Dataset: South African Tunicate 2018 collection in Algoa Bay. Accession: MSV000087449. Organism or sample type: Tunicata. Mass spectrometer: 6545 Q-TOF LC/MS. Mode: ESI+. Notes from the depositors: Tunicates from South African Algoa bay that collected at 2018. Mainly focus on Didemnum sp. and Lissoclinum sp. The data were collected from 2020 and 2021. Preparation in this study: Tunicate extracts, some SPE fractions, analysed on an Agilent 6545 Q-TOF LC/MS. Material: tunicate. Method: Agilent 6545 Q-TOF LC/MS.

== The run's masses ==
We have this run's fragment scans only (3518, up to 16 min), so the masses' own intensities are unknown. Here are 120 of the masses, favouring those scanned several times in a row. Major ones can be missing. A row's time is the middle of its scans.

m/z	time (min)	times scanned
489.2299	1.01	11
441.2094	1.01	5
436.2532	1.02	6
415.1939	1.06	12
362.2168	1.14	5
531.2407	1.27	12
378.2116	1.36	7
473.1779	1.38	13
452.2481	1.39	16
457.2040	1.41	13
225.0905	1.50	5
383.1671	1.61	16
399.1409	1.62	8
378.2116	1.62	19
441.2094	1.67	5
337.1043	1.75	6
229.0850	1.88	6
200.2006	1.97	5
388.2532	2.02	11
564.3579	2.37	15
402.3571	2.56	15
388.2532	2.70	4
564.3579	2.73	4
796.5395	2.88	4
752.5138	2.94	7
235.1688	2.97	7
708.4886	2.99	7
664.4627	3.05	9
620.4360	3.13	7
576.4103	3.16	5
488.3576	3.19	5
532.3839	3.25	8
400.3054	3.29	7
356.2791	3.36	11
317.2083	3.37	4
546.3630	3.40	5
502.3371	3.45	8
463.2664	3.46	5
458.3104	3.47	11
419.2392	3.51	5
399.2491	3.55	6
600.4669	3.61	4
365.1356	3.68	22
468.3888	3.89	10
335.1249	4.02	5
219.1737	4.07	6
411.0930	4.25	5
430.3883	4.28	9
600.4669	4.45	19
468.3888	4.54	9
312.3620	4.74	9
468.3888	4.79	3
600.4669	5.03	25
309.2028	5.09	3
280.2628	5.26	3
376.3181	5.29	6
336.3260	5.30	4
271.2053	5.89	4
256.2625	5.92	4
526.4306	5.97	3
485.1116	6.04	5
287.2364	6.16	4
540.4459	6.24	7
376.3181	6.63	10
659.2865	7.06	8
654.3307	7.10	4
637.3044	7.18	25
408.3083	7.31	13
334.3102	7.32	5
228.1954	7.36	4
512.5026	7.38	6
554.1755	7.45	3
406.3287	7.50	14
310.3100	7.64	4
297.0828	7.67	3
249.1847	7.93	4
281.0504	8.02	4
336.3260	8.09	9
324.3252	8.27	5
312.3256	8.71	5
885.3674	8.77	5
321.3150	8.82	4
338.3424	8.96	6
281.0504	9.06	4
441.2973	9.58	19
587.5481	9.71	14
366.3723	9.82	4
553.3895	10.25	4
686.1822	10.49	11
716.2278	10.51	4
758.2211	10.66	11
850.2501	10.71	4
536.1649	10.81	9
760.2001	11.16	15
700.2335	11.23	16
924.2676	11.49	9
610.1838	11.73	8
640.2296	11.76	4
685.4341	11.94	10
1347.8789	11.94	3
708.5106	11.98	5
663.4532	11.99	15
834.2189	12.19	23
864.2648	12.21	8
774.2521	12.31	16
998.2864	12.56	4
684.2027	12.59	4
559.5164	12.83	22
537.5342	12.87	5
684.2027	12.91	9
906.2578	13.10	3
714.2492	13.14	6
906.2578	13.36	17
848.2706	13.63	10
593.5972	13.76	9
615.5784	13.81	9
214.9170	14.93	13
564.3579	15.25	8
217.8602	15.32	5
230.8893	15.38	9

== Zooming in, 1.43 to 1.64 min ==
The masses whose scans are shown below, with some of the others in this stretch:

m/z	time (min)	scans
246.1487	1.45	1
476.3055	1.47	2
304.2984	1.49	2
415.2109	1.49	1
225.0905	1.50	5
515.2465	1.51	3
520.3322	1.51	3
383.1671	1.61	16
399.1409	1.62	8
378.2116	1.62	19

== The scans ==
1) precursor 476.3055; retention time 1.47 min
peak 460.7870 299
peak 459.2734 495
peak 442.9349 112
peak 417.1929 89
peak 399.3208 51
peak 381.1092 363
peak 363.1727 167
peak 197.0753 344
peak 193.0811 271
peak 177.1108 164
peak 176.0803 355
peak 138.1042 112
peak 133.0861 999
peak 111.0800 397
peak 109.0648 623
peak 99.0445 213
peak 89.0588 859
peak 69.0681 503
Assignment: Likely decaethylene glycol, OCCOCCOCCOCCOCCOCCOCCOCCOCCOCCO (C20H42O11, [M+NH4]+). Estimated probability 0.87.
Peak formulas, by exact mass: 133.0861 = C6H13O3+ (piece *CCOCCOCCO); 111.0800 = C7H11O+; 109.0648 = C7H9O+; 99.0445 = C5H7O2+; 89.0588 = C4H9O2+ (piece *CCOCCO)
Chance of each structure for C20H42O11 [M+NH4]+: 0.87 decaethylene glycol, OCCOCCOCCOCCOCCOCCOCCOCCOCCOCCO; 0.13 something else

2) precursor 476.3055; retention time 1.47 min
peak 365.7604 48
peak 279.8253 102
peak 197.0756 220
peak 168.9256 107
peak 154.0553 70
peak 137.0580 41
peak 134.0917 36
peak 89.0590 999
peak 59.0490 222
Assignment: Likely decaethylene glycol, OCCOCCOCCOCCOCCOCCOCCOCCOCCOCCO (C20H42O11, [M+NH4]+). Estimated probability 0.75.
Peak formulas, by exact mass: 89.0590 = C4H9O2+ (piece *CCOCCO); 59.0490 = C3H7O+
Chance of each structure for C20H42O11 [M+NH4]+: 0.75 decaethylene glycol, OCCOCCOCCOCCOCCOCCOCCOCCOCCOCCO; 0.25 something else

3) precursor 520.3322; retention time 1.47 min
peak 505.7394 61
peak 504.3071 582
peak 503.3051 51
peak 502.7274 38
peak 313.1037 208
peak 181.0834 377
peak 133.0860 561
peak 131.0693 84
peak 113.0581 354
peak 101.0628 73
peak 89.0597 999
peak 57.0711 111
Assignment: Likely undecaethylene glycol, OCCOCCOCCOCCOCCOCCOCCOCCOCCOCCOCCO (C22H46O12, [M+NH4]+).

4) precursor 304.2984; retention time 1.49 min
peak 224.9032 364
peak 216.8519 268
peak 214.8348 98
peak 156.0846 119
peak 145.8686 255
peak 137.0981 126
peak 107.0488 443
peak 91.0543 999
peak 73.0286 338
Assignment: Ion formula C21H38N+; adduct and structure open. This scan alone may not settle the call. Much of the strong signal is not assigned to this ion.

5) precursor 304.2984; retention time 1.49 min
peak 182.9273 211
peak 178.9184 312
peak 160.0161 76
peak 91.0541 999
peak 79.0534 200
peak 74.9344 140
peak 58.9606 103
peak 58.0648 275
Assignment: Likely Benzododecinium, CCCCCCCCCCCC[N+](C)(C)Cc1ccccc1 or a close isomer (C21H38N, [M]+). Estimated probability 0.82. Likely class: Benzene and substituted derivatives. This scan alone may not settle the call.
Peak formulas, by exact mass: 91.0541 = C7H7+; 79.0534 = C6H7+; 58.0648 = C3H8N+

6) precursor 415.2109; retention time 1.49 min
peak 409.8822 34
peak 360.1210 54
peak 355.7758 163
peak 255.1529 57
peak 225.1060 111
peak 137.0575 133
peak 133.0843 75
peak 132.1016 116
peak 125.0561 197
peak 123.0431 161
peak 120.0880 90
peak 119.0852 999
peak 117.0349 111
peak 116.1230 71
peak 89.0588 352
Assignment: Tentative composition C24H31O6+. This scan alone may not settle the call. Estimated probability 0.90.
Peak formulas, by exact mass: 123.0431 = C7H7O2+; 119.0852 = C9H11+
Chance of each structure for C24H32O7 [M+H-H2O]+: 0.24 Schizandrin, COc1cc2c(c(OC)c1OC)-c1c(cc(OC)c(OC)c1OC)CC(C)(O)C(C)C2; 0.76 something else

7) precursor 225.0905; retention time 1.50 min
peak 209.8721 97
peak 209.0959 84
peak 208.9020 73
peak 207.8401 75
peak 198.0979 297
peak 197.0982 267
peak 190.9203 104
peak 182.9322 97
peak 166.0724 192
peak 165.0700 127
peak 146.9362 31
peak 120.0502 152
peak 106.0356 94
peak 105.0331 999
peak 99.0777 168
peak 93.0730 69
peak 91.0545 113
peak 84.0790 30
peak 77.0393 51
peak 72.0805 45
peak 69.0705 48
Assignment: [M+H]+ of C15H12O2; best candidate, uncertain: Dibenzoylmethane, O=C(CC(=O)c1ccccc1)c1ccccc1. Estimated probability 0.62. Likely class: Linear 1,3-diarylpropanoids.
Peak formulas, by exact mass: 165.0700 = C13H9+ (loss of C2H4O2); 105.0331 = C7H5O+; 91.0545 = C7H7+; 77.0393 = C6H5+
Chance of each structure for C15H12O2 [M+H]+: 0.62 Dibenzoylmethane, O=C(CC(=O)c1ccccc1)c1ccccc1; 0.05 phenyl-(3-phenyloxiran-2-yl)methanone, O=C(c1ccccc1)C1OC1c1ccccc1; 0.33 something else

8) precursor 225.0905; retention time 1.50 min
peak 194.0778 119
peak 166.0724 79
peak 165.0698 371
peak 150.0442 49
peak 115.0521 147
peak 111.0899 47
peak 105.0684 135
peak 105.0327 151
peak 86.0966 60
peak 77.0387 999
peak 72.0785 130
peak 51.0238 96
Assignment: C15H13O2+; most likely C15H12O2 as [M+H]+. No structure assigned. Estimated probability 0.90.
Peak formulas, by exact mass: 165.0698 = C13H9+ (loss of C2H4O2); 105.0327 = C7H5O+; 77.0387 = C6H5+; 51.0238 = C4H3+
Chance of each structure for C15H12O2 [M+H]+: 0.44 Dibenzoylmethane, O=C(CC(=O)c1ccccc1)c1ccccc1; 0.10 Isoflavanone, O=C1c2ccccc2OCC1c1ccccc1; 0.46 something else

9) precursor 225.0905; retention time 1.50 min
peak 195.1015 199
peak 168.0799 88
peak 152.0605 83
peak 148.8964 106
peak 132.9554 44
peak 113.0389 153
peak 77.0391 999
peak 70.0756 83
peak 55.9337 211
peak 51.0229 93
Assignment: Tentative composition C15H13O2+. Estimated probability 0.66.
Peak formulas, by exact mass: 113.0389 = C9H5+; 77.0391 = C6H5+; 51.0229 = C4H3+
Chance of each structure for C15H12O2 [M+H]+: 0.29 Dibenzoylmethane, O=C(CC(=O)c1ccccc1)c1ccccc1; 0.03 Flavanone, O=C1CC(c2ccccc2)Oc2ccccc21; 0.03 3-phenoxy-1H-inden-1-ol, OC1C=C(Oc2ccccc2)c2ccccc21; 0.65 something else

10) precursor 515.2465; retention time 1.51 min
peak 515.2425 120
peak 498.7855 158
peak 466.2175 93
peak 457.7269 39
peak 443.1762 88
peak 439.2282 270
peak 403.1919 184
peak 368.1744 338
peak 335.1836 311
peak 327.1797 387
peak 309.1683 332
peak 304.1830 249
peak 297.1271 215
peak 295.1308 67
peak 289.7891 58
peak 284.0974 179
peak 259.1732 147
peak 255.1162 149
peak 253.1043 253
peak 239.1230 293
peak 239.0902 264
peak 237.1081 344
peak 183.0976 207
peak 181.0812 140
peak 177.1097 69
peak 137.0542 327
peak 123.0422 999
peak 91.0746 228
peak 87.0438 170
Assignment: Neutral losses: C6H12O6 to 335.1836. Small ions: 91.0746 C4H11O2+, 87.0438 C4H7O2+.

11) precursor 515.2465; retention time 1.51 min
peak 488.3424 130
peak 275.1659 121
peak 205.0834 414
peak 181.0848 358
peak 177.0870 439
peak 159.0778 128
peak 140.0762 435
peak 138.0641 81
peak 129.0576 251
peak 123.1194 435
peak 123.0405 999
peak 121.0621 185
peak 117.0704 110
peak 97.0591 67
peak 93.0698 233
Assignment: Small ions: 117.0704 C9H9+, 93.0698 C7H9+.

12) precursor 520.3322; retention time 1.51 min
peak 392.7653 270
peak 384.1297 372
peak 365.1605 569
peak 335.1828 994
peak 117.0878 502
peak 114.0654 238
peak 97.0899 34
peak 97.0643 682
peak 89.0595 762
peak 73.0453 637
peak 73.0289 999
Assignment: Ion formula C22H50NO12+; adduct and structure open. This scan alone may not settle the call. Much of the strong signal is not assigned to this ion.

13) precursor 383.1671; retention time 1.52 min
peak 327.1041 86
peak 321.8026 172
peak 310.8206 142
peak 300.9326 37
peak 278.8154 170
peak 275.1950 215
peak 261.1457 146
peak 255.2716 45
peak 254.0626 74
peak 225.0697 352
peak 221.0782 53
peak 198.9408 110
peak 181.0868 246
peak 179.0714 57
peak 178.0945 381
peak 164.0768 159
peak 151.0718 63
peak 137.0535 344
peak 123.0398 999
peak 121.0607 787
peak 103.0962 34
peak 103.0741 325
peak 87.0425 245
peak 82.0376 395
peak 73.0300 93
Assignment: Tentative composition C17H28NaO8+. Another ion of the same compound would help confirm this. Much of the strong signal is not assigned to this ion.

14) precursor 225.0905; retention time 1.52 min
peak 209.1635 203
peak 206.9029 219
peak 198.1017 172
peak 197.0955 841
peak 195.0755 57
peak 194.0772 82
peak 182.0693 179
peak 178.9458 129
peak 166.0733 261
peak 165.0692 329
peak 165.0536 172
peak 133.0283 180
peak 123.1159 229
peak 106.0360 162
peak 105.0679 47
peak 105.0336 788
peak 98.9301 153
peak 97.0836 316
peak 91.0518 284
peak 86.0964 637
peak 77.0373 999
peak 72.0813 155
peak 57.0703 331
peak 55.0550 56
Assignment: Neutral losses: CO to 197.0955, C2H4O2 to 165.0692. Small ions: 86.0964 C5H12N+, 72.0813 C4H10N+, 57.0703 C4H9+, 55.0550 C4H7+. Commonly read as 86.0964 (leucine or isoleucine immonium), though other structures fit.

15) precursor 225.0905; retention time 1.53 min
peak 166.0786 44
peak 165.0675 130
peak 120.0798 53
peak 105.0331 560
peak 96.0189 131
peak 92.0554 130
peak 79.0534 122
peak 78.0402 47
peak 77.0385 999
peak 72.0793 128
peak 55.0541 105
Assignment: C15H13O2+; most likely C15H12O2 as [M+H]+. No structure assigned. Estimated probability 0.81.
Peak formulas, by exact mass: 105.0331 = C7H5O+; 79.0534 = C6H7+; 77.0385 = C6H5+; 55.0541 = C4H7+
Chance of each structure for C15H12O2 [M+H]+: 0.44 Dibenzoylmethane, O=C(CC(=O)c1ccccc1)c1ccccc1; 0.04 2-Hydroxychalcone, O=C(C=Cc1ccccc1O)c1ccccc1; 0.04 Isoflavanone, O=C1c2ccccc2OCC1c1ccccc1; 0.48 something else

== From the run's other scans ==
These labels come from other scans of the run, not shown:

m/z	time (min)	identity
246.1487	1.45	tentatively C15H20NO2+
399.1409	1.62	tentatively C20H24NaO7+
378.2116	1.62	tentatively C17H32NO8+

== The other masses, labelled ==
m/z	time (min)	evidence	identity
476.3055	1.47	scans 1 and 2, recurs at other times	likely decaethylene glycol, C20H42O11 [M+NH4]+, usually a lab contaminant (perhaps background, or a peak's tail)
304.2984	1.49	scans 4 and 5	likely Benzododecinium or an isomer, C21H38N [M]+, usually a lab contaminant
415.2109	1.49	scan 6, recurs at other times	tentatively C24H31O6+ (perhaps background, or a peak's tail)
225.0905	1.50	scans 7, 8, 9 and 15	tentatively Dibenzoylmethane, C15H12O2 [M+H]+
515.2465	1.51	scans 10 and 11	unknown
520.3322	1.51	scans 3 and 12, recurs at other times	likely undecaethylene glycol, C22H46O12 [M+NH4]+, usually a lab contaminant (perhaps background, or a peak's tail)
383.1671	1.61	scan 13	tentatively C17H28NaO8+ (the spectrum may be mixed)